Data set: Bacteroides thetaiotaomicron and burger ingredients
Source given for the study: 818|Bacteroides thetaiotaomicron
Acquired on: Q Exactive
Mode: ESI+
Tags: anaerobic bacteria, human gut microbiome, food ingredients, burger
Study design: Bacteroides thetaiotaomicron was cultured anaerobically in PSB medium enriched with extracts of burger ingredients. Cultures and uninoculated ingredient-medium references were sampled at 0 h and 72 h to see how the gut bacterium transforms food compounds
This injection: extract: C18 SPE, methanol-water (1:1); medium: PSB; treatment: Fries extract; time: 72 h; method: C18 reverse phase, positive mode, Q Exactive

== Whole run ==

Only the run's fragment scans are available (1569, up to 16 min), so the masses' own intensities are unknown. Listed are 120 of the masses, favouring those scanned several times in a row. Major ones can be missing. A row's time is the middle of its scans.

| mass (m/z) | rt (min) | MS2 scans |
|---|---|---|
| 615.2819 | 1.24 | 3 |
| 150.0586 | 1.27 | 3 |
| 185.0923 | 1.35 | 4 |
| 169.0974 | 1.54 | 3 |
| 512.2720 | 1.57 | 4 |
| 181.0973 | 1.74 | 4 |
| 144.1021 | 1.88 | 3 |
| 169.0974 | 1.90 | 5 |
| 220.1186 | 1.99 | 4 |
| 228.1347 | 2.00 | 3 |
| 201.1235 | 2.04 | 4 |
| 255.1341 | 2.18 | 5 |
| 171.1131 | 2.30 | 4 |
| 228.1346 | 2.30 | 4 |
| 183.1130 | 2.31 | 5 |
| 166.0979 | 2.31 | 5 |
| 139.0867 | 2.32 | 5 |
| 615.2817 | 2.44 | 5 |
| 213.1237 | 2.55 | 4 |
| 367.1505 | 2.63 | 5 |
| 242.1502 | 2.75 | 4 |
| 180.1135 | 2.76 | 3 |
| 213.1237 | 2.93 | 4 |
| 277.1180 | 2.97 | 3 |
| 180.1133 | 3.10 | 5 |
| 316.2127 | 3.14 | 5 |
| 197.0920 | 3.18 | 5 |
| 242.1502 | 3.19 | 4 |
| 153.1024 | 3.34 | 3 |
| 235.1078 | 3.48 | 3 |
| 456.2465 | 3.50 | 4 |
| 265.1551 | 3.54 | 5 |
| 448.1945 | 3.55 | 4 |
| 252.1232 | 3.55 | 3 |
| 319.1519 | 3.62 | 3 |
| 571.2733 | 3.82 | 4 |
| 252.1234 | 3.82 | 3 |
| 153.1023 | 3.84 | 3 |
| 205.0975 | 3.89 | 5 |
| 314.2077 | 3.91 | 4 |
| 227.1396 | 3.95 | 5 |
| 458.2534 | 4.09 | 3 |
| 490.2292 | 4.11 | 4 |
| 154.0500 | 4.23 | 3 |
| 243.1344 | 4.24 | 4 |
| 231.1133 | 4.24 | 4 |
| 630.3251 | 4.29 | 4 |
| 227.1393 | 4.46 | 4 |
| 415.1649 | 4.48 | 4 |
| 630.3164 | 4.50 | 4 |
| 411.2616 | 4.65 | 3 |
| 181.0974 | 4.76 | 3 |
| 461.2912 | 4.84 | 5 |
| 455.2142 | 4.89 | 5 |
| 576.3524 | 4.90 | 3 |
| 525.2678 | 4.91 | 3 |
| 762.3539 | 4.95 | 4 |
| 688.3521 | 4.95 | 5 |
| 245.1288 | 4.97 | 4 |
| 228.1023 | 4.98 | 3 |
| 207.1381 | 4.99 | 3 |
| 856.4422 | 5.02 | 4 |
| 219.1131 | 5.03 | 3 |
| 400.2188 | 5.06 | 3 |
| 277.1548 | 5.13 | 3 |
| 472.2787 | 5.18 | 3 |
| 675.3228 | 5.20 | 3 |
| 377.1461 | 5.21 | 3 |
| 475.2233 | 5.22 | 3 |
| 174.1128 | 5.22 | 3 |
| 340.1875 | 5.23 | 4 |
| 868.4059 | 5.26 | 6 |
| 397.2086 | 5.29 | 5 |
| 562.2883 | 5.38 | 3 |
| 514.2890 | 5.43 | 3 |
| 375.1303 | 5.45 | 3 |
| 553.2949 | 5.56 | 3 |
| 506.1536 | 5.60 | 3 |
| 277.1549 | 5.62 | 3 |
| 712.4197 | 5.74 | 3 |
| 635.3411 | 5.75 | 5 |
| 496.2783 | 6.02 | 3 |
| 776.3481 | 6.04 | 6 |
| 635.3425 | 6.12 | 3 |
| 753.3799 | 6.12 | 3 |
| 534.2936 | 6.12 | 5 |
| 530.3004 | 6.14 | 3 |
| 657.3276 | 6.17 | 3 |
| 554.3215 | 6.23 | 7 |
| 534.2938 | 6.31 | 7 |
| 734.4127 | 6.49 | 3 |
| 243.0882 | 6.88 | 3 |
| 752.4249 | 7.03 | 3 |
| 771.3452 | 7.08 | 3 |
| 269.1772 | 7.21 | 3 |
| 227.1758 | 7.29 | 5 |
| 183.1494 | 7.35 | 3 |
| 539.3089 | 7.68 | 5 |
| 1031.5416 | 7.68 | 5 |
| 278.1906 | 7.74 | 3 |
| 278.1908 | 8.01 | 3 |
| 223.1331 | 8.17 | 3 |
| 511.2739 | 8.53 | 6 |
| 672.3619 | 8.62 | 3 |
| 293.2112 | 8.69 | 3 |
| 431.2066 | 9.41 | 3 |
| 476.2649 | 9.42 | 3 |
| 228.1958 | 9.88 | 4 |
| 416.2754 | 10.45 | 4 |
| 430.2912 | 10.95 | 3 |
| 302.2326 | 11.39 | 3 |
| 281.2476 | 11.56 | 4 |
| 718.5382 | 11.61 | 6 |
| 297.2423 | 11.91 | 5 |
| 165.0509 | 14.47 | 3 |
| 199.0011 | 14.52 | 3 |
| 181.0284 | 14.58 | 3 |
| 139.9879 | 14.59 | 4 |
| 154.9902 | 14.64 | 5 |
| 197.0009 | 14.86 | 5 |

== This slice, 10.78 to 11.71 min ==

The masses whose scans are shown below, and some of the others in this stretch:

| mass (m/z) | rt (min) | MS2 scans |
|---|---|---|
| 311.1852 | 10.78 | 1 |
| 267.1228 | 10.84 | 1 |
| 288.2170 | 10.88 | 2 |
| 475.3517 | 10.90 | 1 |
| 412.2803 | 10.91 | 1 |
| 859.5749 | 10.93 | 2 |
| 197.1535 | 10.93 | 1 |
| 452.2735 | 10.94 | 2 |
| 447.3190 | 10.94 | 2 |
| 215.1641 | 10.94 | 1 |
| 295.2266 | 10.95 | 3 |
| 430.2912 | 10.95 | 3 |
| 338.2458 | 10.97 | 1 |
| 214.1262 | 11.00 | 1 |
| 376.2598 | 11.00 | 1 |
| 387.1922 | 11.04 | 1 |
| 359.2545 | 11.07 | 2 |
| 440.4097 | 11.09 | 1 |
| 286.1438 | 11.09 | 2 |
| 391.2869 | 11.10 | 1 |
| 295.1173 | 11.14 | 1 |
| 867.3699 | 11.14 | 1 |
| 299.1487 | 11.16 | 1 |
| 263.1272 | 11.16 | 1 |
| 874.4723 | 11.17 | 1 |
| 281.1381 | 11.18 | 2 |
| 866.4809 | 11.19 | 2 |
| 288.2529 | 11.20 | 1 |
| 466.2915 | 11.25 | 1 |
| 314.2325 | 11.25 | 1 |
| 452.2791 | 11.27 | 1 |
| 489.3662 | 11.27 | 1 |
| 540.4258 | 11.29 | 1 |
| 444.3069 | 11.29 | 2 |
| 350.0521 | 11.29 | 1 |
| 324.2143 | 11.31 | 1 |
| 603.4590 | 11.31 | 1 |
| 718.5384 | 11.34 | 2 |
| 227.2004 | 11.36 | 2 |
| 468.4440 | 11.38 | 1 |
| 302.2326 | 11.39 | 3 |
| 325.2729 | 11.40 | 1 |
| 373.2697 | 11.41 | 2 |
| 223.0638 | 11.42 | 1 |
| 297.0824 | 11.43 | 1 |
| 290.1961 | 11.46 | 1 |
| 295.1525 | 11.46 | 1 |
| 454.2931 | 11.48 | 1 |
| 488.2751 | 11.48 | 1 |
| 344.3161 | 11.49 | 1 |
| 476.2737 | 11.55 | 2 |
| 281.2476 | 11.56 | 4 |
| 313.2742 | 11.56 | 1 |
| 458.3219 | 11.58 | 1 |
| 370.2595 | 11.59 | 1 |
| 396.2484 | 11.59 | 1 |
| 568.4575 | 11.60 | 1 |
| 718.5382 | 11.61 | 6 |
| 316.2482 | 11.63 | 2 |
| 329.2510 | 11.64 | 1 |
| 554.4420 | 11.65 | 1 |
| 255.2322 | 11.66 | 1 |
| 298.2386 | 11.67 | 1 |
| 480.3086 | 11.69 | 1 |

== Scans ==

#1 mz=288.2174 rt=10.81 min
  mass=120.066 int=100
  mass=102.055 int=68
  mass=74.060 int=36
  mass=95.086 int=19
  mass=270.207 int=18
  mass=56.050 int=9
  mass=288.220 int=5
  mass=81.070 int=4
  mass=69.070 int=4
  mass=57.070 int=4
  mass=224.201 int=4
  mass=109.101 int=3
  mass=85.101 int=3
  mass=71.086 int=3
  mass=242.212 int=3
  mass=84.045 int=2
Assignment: Ion formula C15H30NO4+; adduct and structure open. Likely class: Carboxylic acids and derivatives.
Annotated peaks: 56.050 = C3H6N+ | 74.060 = C3H8NO+ | 81.070 = C6H9+ | 95.086 = C7H11+ | 102.055 = C4H8NO2+ | 120.066 = C4H10NO3+ | 270.207 = C15H28NO3+ (H2O lost) | 288.220 = precursor

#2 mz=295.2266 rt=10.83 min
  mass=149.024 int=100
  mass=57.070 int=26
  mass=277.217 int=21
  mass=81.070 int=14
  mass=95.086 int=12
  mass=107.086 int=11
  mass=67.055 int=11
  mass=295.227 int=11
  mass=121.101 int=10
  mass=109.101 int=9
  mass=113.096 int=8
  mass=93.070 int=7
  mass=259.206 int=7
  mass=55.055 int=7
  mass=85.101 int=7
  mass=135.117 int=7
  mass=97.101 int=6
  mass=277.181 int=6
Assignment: Tentative composition C18H31O3+.
Annotated peaks: 55.055 = C4H7+ | 57.070 = C4H9+ | 67.055 = C5H7+ | 81.070 = C6H9+ | 85.101 = C6H13+ | 93.070 = C7H9+ | 95.086 = C7H11+ | 97.101 = C7H13+ | 107.086 = C8H11+ | 109.101 = C8H13+ | 113.096 = C7H13O+ | 121.101 = C9H13+ | 135.117 = C10H15+ | 259.206 = C18H27O+ (2 H2O lost) | 277.217 = C18H29O2+ (H2O lost) | 295.227 = precursor

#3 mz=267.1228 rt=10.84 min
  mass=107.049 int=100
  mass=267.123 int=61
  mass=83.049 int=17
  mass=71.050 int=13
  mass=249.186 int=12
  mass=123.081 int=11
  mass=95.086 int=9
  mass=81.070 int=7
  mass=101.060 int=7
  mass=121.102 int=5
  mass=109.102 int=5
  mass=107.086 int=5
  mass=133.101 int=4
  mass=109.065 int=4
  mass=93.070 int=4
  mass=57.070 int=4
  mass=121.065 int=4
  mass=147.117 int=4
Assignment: Ion formula C14H19O5+; adduct and structure open.
Annotated peaks: 57.070 = C4H9+ | 71.050 = C4H7O+ | 81.070 = C6H9+ | 83.049 = C5H7O+ | 93.070 = C7H9+ | 95.086 = C7H11+ | 101.060 = C5H9O2+ | 107.049 = C7H7O+ | 107.086 = C8H11+ | 109.065 = C7H9O+ | 109.102 = C8H13+ | 121.065 = C8H9O+ | 121.102 = C9H13+ | 123.081 = C8H11O+ | 133.101 = C10H13+ | 267.123 = precursor

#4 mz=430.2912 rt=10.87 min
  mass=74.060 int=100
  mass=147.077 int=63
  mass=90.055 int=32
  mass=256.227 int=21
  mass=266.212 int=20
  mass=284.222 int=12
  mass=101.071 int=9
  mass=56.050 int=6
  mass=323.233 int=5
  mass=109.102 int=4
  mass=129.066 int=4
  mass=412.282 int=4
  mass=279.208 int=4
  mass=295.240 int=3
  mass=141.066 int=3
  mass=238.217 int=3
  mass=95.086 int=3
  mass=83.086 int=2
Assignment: Likely formula C21H39N3O6 ([M+H]+, ion C21H40N3O6+). Likely class: Carboxylic acids and derivatives.
Candidates for C21H39N3O6 [M+H]+, with the chance of each: 16% CCCCCCCCCCCC(=O)NC(C(=O)NCC(=O)NC(C)C(=O)O)C(C)O (in silico) | 84% not listed
Annotated peaks: 56.050 = C3H6N+ | 74.060 = C3H8NO+ | 90.055 = C3H8NO2+ | 101.071 = C4H9N2O+ | 109.102 = C8H13+ | 129.066 = C5H9N2O2+ | 147.077 = C5H11N2O3+ | 256.227 = C15H30NO2+ | 266.212 = C16H28NO2+ | 284.222 = C16H30NO3+ | 323.233 = C18H31N2O3+

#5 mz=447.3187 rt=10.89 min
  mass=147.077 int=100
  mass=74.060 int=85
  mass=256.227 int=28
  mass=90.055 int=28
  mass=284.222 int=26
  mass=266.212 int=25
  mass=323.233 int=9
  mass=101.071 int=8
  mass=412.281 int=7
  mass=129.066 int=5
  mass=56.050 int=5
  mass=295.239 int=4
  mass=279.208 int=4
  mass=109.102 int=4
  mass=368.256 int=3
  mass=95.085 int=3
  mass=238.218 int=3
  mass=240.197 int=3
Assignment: Elutes with scan 4, and the two masses fit one molecule, C21H39N3O6, as [M+H]+ there and [M+NH4]+ here. That would make the ion C21H43N4O6+.
Annotated peaks: 56.050 = C3H6N+ | 74.060 = C3H8NO+ | 90.055 = C3H8NO2+ | 101.071 = C4H9N2O+ | 129.066 = C5H9N2O2+ | 147.077 = C5H11N2O3+ | 256.227 = C15H30NO2+ | 266.212 = C16H28NO2+ | 284.222 = C16H30NO3+ | 323.233 = C18H31N2O3+ | 412.281 = C21H38N3O5+ (H2O + NH3 lost)

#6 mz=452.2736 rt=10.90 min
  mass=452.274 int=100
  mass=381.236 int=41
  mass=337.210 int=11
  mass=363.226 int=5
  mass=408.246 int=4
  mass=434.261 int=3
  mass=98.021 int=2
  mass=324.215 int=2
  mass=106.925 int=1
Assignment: Elutes with scan 4, and together they fit one molecule, C21H39N3O6, as [M+H]+ there and [M+Na]+ here. That would make the ion C21H39N3NaO6+.
Annotated peaks: 98.021 = C2H5NNaO2+ | 337.210 = C16H30N2NaO4+ | 363.226 = C18H32N2NaO4+ (C3H7NO2 lost) | 381.236 = C18H34N2NaO5+ (C3H5NO lost) | 408.246 = C19H35N3NaO5+ (C2H4O lost) | 434.261 = C21H37N3NaO5+ (H2O lost) | 452.274 = precursor

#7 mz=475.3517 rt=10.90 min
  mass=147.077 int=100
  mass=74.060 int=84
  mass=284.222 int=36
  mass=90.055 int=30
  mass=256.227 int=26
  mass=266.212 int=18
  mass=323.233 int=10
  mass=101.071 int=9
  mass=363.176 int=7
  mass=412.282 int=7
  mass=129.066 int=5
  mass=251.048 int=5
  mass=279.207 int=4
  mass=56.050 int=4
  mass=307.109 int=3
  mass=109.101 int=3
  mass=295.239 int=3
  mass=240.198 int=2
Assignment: By mass alone: 147.077 C5H11N2O3+, 129.066 C5H9N2O2+, 101.071 C4H9N2O+, 90.055 C3H8NO2+, 74.060 C3H8NO+. Tentative formulas, best first: C28H47N2O4+ 0.12.

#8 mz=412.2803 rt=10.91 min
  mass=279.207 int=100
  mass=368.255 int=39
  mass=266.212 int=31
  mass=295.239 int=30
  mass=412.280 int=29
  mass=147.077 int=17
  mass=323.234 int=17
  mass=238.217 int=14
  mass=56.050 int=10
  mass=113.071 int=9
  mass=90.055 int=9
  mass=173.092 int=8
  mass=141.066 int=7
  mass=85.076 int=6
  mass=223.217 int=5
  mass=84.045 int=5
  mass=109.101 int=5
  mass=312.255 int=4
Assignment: Elutes with scan 4, and the two masses fit one molecule, C21H39N3O6, as [M+H]+ there and [M+H-H2O]+ here. So this ion is probably C21H38N3O5+.
Annotated peaks: 56.050 = C3H6N+ | 84.045 = C4H6NO+ | 85.076 = C4H9N2+ | 90.055 = C3H8NO2+ | 109.101 = C8H13+ | 113.071 = C5H9N2O+ | 141.066 = C6H9N2O2+ | 147.077 = C5H11N2O3+ | 173.092 = C7H13N2O3+ | 223.217 = C14H27N2+ | 238.217 = C15H28NO+ | 266.212 = C16H28NO2+ | 279.207 = C16H27N2O2+ | 295.239 = C17H31N2O2+ | 323.234 = C18H31N2O3+ (C3H7NO2 lost) | 368.255 = C19H34N3O4+ (C2H4O lost) | 412.280 = precursor

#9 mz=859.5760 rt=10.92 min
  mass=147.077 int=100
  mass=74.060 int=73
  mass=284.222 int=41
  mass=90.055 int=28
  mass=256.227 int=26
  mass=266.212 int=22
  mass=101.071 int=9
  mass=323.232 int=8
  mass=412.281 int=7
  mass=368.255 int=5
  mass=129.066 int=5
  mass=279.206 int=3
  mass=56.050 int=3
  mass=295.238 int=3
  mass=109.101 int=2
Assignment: Elutes with scan 4, and together they fit one molecule, C21H39N3O6, as [M+H]+ there and [2M+H]+ here. That would make the ion C42H79N6O12+.
Annotated peaks: 74.060 = C3H8NO+ | 90.055 = C3H8NO2+ | 101.071 = C4H9N2O+ | 129.066 = C5H9N2O2+ | 147.077 = C5H11N2O3+ | 256.227 = C15H30NO2+ | 266.212 = C16H28NO2+ | 284.222 = C16H30NO3+ | 368.255 = C19H34N3O4+ | 412.281 = C21H38N3O5+

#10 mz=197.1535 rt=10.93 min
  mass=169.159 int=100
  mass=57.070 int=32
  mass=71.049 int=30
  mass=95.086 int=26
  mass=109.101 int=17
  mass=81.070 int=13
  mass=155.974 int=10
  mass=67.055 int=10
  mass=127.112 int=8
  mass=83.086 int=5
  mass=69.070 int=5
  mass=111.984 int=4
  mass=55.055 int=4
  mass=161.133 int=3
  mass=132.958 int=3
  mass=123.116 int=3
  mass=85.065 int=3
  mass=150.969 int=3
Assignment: Ion formula C12H21O2+; adduct and structure open.
Annotated peaks: 57.070 = C4H9+ | 67.055 = C5H7+ | 69.070 = C5H9+ | 71.049 = C4H7O+ | 81.070 = C6H9+ | 83.086 = C6H11+ | 95.086 = C7H11+ | 109.101 = C8H13+ (C4H8O2 lost) | 127.112 = C8H15O+ (C4H6O lost) | 169.159 = C11H21O+ (CO lost)

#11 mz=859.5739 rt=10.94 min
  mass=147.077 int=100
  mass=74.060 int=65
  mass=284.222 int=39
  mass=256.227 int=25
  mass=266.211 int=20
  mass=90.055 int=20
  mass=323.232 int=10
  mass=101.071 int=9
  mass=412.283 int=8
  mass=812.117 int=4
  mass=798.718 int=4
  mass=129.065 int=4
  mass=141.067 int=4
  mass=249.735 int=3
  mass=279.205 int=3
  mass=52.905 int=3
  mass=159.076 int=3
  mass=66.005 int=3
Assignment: Comes out with scan 4, and the two masses fit one molecule, C21H39N3O6, as [M+H]+ there and [2M+H]+ here. Without that clue: By mass alone: 147.077 C5H11N2O3+, 101.071 C4H9N2O+, 90.055 C3H8NO2+, 74.060 C3H8NO+.

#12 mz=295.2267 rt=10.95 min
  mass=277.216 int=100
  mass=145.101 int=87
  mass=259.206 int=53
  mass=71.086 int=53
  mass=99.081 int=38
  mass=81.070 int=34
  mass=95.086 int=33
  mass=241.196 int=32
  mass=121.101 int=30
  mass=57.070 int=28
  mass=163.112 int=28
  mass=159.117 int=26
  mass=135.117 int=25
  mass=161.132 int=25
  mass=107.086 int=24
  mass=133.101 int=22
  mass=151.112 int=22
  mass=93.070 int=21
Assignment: Ion formula C18H31O3+; adduct and structure open.
Annotated peaks: 57.070 = C4H9+ | 71.086 = C5H11+ | 81.070 = C6H9+ | 93.070 = C7H9+ | 95.086 = C7H11+ | 99.081 = C6H11O+ | 107.086 = C8H11+ | 121.101 = C9H13+ | 133.101 = C10H13+ | 135.117 = C10H15+ | 145.101 = C11H13+ | 151.112 = C10H15O+ | 159.117 = C12H15+ | 161.132 = C12H17+ | 163.112 = C11H15O+ | 241.196 = C18H25+ (3 H2O lost) | 259.206 = C18H27O+ (2 H2O lost) | 277.216 = C18H29O2+ (H2O lost)

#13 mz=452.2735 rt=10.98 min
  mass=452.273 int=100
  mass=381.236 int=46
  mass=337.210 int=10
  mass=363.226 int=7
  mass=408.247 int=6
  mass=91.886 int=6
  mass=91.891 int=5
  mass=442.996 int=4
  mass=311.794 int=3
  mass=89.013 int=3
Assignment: Appears at about the same time as scan 4, and the two masses fit one molecule, C21H39N3O6, as [M+H]+ there and [M+Na]+ here. So this ion is probably C21H39N3NaO6+.
Annotated peaks: 337.210 = C16H30N2NaO4+ | 363.226 = C18H32N2NaO4+ (C3H7NO2 lost) | 381.236 = C18H34N2NaO5+ (C3H5NO lost) | 408.247 = C19H35N3NaO5+ (C2H4O lost) | 452.273 = precursor

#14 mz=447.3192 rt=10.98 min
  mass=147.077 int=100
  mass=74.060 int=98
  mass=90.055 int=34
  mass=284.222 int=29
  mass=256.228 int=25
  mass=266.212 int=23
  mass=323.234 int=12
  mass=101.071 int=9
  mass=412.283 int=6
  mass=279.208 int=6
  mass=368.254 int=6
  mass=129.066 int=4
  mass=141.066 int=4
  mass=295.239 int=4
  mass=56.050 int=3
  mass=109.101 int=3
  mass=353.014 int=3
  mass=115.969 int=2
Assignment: Comes out with scan 4, and the two masses fit one molecule, C21H39N3O6, as [M+H]+ there and [M+NH4]+ here. From this scan alone: By mass alone: 147.077 C5H11N2O3+, 101.071 C4H9N2O+, 90.055 C3H8NO2+, 74.060 C3H8NO+. Tentative formulas, best first: C21H43N4O6+ 0.12.

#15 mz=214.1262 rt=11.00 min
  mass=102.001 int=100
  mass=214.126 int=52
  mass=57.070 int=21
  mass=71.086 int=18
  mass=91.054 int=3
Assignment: Octhilinone, CCCCCCCCn1sccc1=O; C11H19NOS, [M+H]+. No standard was run.
Candidates for C11H19NOS [M+H]+, with the chance of each: 97% Octhilinone, CCCCCCCCn1sccc1=O | 3% not listed
Annotated peaks: 57.070 = C4H9+ | 71.086 = C5H11+ | 102.001 = C3H4NOS+ | 214.126 = precursor

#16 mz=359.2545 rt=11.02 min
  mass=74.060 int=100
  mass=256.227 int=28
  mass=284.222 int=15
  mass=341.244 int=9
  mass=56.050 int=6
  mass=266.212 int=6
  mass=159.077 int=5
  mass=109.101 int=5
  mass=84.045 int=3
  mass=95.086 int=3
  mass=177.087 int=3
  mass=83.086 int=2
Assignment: Likely formula C18H34N2O5 ([M+H]+, ion C18H35N2O5+). Likely class: Carboxylic acids and derivatives.
Annotated peaks: 56.050 = C3H6N+ | 74.060 = C3H8NO+ | 109.101 = C8H13+ | 159.077 = C6H11N2O3+ | 256.227 = C15H30NO2+ | 266.212 = C16H28NO2+ (C2H7NO3 lost) | 284.222 = C16H30NO3+ (C2H5NO2 lost) | 341.244 = C18H33N2O4+ (H2O lost)

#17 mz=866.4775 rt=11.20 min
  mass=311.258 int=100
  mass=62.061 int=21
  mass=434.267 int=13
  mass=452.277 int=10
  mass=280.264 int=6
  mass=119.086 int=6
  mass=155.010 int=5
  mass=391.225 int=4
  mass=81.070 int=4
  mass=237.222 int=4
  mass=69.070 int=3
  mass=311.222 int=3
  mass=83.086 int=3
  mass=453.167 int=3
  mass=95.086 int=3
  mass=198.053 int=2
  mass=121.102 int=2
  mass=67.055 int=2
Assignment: By mass alone: 119.086 C9H11+, 62.061 C2H8NO+.

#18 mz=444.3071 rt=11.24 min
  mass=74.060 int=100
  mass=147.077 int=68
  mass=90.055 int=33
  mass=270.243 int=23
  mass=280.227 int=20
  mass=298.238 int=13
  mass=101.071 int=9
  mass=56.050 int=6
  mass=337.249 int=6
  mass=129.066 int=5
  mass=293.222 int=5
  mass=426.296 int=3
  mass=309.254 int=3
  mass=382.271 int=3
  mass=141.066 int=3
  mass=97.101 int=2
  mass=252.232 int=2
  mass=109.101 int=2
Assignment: Likely formula C22H41N3O6 ([M+H]+, ion C22H42N3O6+). Likely class: Carboxylic acids and derivatives.
Annotated peaks: 56.050 = C3H6N+ | 74.060 = C3H8NO+ | 90.055 = C3H8NO2+ | 101.071 = C4H9N2O+ | 129.066 = C5H9N2O2+ | 147.077 = C5H11N2O3+ | 270.243 = C16H32NO2+ | 280.227 = C17H30NO2+ | 293.222 = C17H29N2O2+ | 298.238 = C17H32NO3+ | 337.249 = C19H33N2O3+

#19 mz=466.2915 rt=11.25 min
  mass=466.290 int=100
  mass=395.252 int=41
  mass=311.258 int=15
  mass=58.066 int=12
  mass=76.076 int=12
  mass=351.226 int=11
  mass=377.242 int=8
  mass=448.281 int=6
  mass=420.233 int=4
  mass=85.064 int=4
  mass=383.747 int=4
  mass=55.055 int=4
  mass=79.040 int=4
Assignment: Neutral losses: H2O to 448.281. By mass alone: 79.040 C2H7O3+, 76.076 C3H10NO+, 58.066 C3H8N+, 55.055 C4H7+.

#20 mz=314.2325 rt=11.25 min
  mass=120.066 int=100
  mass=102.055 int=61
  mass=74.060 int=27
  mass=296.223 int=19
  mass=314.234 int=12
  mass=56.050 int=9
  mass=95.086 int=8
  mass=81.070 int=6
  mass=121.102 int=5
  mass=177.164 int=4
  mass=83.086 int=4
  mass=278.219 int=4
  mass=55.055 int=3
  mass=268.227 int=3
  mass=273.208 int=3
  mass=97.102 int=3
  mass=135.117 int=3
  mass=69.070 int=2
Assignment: [M+H]+ of FA 13:1 amide of threonine, C17H31NO4; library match, given at the level the spectrum supports. The chain is known only by its carbons and double bonds.
Annotated peaks: 55.055 = C4H7+ | 56.050 = C3H6N+ | 69.070 = C5H9+ | 74.060 = C3H8NO+ | 81.070 = C6H9+ | 83.086 = C6H11+ | 95.086 = C7H11+ | 97.102 = C7H13+ | 102.055 = C4H8NO2+ | 120.066 = C4H10NO3+ | 121.102 = C9H13+ | 135.117 = C10H15+ | 177.164 = C13H21+ | 268.227 = C16H30NO2+ (CH2O2 lost) | 296.223 = C17H30NO3+ (H2O lost) | 314.234 = precursor

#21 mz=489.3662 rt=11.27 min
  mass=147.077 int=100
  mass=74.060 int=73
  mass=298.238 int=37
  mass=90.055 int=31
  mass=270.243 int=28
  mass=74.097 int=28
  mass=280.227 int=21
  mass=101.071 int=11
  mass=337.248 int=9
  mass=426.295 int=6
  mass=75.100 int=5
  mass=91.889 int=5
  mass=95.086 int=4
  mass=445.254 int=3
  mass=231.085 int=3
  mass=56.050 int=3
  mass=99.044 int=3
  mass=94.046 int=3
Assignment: By mass alone: 147.077 C5H11N2O3+, 101.071 C4H9N2O+, 90.055 C3H8NO2+, 74.097 C4H12N+, 74.060 C3H8NO+. Tentative formulas, best first: C24H49N4O6+ 0.08.

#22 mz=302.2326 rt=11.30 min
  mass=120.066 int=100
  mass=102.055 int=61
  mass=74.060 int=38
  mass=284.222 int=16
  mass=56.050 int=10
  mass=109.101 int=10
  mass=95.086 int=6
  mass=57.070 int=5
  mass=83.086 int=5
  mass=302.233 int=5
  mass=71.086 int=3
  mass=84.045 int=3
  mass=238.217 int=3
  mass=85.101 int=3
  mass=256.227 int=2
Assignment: Ion formula C16H32NO4+; adduct and structure open.
Annotated peaks: 56.050 = C3H6N+ | 57.070 = C4H9+ | 74.060 = C3H8NO+ | 83.086 = C6H11+ | 95.086 = C7H11+ | 102.055 = C4H8NO2+ | 109.101 = C8H13+ | 120.066 = C4H10NO3+ | 284.222 = C16H30NO3+ (H2O lost) | 302.233 = precursor

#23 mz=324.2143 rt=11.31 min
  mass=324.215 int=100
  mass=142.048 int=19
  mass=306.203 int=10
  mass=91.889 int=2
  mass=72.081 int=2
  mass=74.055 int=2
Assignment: Ion formula C16H31NNaO4+; adduct and structure open.
Candidates for C16H31NO4 [M+Na]+, with the chance of each: 24% Thr-C12:0, CCCCCCCCCCCC(=O)NC(C(=O)O)C(C)O | 10% dodecanoylhomoserine, CCCCCCCCCCCC(=O)NC(CCO)C(=O)O (in silico) | 3% 2-[dodecanoyl(2-hydroxyethyl)amino]acetic acid, CCCCCCCCCCCC(=O)N(CCO)CC(=O)O | 63% not listed
Annotated peaks: 72.081 = C4H10N+ | 142.048 = C4H9NNaO3+ | 306.203 = C16H29NNaO3+ (H2O lost) | 324.215 = precursor

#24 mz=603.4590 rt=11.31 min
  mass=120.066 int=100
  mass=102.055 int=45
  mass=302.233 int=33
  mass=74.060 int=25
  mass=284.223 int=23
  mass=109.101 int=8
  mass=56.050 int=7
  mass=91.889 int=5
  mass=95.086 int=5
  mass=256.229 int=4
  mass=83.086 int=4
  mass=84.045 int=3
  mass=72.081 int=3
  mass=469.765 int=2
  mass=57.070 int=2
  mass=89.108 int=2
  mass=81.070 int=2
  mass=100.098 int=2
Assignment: Ion formula C32H63N2O8+; adduct and structure open. Likely class: Carboxylic acids and derivatives.
Annotated peaks: 56.050 = C3H6N+ | 74.060 = C3H8NO+ | 95.086 = C7H11+ | 102.055 = C4H8NO2+ | 109.101 = C8H13+ | 120.066 = C4H10NO3+ | 284.223 = C16H30NO3+ | 302.233 = C16H32NO4+

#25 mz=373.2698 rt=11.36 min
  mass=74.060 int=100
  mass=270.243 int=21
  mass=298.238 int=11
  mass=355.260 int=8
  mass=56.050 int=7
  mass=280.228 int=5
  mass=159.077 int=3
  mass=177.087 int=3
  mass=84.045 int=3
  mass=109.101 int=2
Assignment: Likely formula C19H36N2O5 ([M+H]+, ion C19H37N2O5+).
Annotated peaks: 56.050 = C3H6N+ | 74.060 = C3H8NO+ | 270.243 = C16H32NO2+ | 280.228 = C17H30NO2+ (C2H7NO3 lost) | 298.238 = C17H32NO3+ (C2H5NO2 lost) | 355.260 = C19H35N2O4+ (H2O lost)

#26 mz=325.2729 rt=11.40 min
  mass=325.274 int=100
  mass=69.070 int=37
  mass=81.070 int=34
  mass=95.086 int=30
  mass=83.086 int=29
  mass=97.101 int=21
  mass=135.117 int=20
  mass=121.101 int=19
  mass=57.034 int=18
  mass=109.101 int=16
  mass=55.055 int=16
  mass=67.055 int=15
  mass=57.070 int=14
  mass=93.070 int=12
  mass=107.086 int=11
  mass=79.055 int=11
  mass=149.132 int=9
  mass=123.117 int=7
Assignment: Likely formula C20H38O4 ([M+H-H2O]+, ion C20H37O3+).
Annotated peaks: 55.055 = C4H7+ | 57.034 = C3H5O+ | 57.070 = C4H9+ | 67.055 = C5H7+ | 69.070 = C5H9+ | 79.055 = C6H7+ | 81.070 = C6H9+ | 83.086 = C6H11+ | 93.070 = C7H9+ | 95.086 = C7H11+ | 97.101 = C7H13+ | 107.086 = C8H11+ | 109.101 = C8H13+ | 121.101 = C9H13+ | 123.117 = C9H15+ | 135.117 = C10H15+ | 149.132 = C11H17+ | 325.274 = precursor

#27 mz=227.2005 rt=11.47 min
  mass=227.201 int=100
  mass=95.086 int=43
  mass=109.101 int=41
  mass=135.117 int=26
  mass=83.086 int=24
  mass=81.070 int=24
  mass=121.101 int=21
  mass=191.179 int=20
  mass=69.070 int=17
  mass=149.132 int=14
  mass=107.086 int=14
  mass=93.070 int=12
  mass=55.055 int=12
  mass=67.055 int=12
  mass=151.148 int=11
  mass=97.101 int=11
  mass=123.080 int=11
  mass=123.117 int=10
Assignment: Neutral losses: 2 H2O to 191.179. By mass alone: 151.148 C11H19+, 123.117 C9H15+, 109.101 C8H13+, 97.101 C7H13+, 95.086 C7H11+, 83.086 C6H11+, 81.070 C6H9+, 69.070 C5H9+, 67.055 C5H7+, 55.055 C4H7+.

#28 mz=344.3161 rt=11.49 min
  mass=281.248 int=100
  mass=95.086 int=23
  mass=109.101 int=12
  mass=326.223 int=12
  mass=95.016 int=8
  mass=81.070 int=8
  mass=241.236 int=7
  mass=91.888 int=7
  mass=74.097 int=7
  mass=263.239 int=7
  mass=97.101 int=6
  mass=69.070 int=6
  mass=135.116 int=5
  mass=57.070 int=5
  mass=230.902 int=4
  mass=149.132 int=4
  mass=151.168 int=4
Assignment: Likely formula C20H38O3 ([M+NH4]+, ion C20H42NO3+). Likely class: Fatty Acyls.
Annotated peaks: 57.070 = C4H9+ | 69.070 = C5H9+ | 81.070 = C6H9+ | 95.086 = C7H11+ | 97.101 = C7H13+ | 109.101 = C8H13+ | 135.116 = C10H15+ | 149.132 = C11H17+ | 281.248 = C18H33O2+

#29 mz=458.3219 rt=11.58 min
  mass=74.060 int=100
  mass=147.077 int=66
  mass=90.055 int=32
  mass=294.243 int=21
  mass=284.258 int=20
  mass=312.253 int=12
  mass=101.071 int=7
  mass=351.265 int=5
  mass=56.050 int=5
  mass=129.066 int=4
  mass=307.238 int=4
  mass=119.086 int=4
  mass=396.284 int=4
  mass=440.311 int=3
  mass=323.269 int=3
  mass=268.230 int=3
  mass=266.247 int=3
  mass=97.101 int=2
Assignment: Tentative composition C23H44N3O6+.
Annotated peaks: 56.050 = C3H6N+ | 74.060 = C3H8NO+ | 90.055 = C3H8NO2+ | 101.071 = C4H9N2O+ | 119.086 = C9H11+ | 129.066 = C5H9N2O2+ | 147.077 = C5H11N2O3+ | 284.258 = C17H34NO2+ | 294.243 = C18H32NO2+ | 307.238 = C18H31N2O2+ | 312.253 = C18H34NO3+ | 351.265 = C20H35N2O3+

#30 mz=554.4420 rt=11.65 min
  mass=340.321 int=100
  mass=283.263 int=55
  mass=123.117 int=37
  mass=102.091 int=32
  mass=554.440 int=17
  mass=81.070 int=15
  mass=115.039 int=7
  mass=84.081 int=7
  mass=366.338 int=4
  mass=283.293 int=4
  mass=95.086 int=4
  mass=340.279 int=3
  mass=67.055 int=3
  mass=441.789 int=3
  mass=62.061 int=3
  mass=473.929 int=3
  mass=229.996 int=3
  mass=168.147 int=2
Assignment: Ion formula C32H60NO6+; adduct and structure open. Likely class: Fatty Acyls.
Annotated peaks: 81.070 = C6H9+ | 84.081 = C5H10N+ | 102.091 = C5H12NO+ | 115.039 = C5H7O3+ | 123.117 = C9H15+ | 283.263 = C18H35O2+ | 340.321 = C21H42NO2+ | 366.338 = C23H44NO2+ | 554.440 = precursor

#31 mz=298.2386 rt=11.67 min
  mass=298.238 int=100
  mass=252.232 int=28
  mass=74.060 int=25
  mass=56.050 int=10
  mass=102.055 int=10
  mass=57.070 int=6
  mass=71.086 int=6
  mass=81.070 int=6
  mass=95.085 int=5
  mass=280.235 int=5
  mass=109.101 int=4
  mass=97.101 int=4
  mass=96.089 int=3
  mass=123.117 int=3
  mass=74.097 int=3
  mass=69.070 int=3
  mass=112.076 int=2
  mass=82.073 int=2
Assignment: Ion formula C17H32NO3+; adduct and structure open.
Annotated peaks: 56.050 = C3H6N+ | 57.070 = C4H9+ | 69.070 = C5H9+ | 71.086 = C5H11+ | 74.060 = C3H8NO+ | 74.097 = C4H12N+ | 81.070 = C6H9+ | 95.085 = C7H11+ | 97.101 = C7H13+ | 102.055 = C4H8NO2+ | 109.101 = C8H13+ | 112.076 = C6H10NO+ | 123.117 = C9H15+ | 252.232 = C16H30NO+ (CH2O2 lost) | 298.238 = precursor

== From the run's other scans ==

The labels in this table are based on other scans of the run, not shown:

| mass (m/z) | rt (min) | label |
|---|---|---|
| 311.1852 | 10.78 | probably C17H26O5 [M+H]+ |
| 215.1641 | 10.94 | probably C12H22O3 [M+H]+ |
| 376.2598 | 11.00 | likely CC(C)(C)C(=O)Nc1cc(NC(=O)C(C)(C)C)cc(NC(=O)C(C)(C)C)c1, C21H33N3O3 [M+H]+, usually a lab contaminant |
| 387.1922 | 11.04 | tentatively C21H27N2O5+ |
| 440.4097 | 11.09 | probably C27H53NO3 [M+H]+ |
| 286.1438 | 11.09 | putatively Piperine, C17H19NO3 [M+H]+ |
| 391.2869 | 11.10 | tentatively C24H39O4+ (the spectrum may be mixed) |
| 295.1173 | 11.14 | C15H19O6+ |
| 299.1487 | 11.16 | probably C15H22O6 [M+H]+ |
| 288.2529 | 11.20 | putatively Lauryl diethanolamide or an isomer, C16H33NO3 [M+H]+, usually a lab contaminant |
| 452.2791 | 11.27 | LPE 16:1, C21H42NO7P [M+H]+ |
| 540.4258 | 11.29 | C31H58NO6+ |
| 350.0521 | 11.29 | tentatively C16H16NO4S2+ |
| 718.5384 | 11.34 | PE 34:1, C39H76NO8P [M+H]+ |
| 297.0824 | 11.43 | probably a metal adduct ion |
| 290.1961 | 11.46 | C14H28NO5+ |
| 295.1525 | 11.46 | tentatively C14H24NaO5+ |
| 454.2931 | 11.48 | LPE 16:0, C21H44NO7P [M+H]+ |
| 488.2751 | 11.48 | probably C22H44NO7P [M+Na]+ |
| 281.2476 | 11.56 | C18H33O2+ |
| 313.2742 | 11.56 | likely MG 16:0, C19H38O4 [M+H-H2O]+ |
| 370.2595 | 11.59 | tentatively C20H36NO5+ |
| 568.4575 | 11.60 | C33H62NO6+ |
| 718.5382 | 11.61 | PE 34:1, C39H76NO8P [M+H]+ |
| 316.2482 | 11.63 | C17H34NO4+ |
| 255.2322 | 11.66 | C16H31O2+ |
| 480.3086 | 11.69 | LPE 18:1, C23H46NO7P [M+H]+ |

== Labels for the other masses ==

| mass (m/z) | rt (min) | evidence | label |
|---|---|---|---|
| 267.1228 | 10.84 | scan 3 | C14H19O5+ |
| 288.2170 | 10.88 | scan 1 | C15H30NO4+ |
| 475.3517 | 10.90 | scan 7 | no label |
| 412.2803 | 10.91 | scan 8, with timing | probably [M+H-H2O]+ of the molecule that gives 430.2912 (C21H39N3O6) |
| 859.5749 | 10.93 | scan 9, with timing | probably [2M+H]+ of the molecule that gives 430.2912 (C21H39N3O6) |
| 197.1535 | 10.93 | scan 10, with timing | probably [M+H-H2O]+ of the molecule that gives 215.1641 (C12H22O3) |
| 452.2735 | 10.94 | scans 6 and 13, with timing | probably [M+Na]+ of the molecule that gives 430.2912 (C21H39N3O6) |
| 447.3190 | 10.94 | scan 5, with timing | probably [M+NH4]+ of the molecule that gives 430.2912 (C21H39N3O6) |
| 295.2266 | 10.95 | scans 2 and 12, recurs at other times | tentatively C18H31O3+ (perhaps background, or a peak's tail) |
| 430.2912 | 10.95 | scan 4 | probably C21H39N3O6 [M+H]+ |
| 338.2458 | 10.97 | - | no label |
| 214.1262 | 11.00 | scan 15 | Octhilinone, C11H19NOS [M+H]+, usually a lab contaminant |
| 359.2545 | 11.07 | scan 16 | probably C18H34N2O5 [M+H]+ |
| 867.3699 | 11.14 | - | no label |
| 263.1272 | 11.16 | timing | probably [M+H-2H2O]+ of the molecule that gives 299.1487 (C15H22O6) |
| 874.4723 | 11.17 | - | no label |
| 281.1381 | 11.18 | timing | probably [M+H-H2O]+ of the molecule that gives 299.1487 (C15H22O6) |
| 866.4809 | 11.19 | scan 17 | no label |
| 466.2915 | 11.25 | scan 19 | no label |
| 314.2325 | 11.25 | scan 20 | putatively FA 13:1 amide of threonine, C17H31NO4 [M+H]+ |
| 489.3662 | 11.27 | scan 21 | no label |
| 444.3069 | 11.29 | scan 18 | probably C22H41N3O6 [M+H]+ |
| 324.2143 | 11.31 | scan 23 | C16H31NNaO4+ |
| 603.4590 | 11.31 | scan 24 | C32H63N2O8+ |
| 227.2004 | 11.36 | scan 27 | no label |
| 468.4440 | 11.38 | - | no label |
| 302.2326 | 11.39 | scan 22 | C16H32NO4+ |
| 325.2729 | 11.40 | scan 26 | probably C20H38O4 [M+H-H2O]+ |
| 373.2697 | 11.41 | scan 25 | probably C19H36N2O5 [M+H]+ |
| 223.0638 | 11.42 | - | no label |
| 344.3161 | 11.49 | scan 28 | probably C20H38O3 [M+NH4]+ |
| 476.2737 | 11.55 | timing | probably [M+Na]+ of the molecule that gives 454.2931 (LPE 16:0) |
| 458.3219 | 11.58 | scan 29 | tentatively C23H44N3O6+ |
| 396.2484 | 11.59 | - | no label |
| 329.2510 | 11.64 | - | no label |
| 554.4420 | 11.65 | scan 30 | C32H60NO6+ |
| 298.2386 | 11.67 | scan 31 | C17H32NO3+ |

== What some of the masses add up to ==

- At 10.94 min, 2 masses probably come from one molecule, C12H22O3: 215.1641 [M+H]+ and 197.1535 [M+H-H2O]+.
- At 10.95 min, 5 masses probably come from one molecule, C21H39N3O6: 430.2912 [M+H]+, 452.2735 [M+Na]+, 447.3190 [M+NH4]+, 412.2803 [M+H-H2O]+ and 859.5749 [2M+H]+.
- At 11.16 min, 3 masses probably come from one molecule, C15H22O6: 299.1487 [M+H]+, 281.1381 [M+H-H2O]+ and 263.1272 [M+H-2H2O]+.
- At 11.48 min, 2 masses probably come from one molecule, LPE 16:0 (C21H44NO7P): 454.2931 [M+H]+ and 476.2737 [M+Na]+.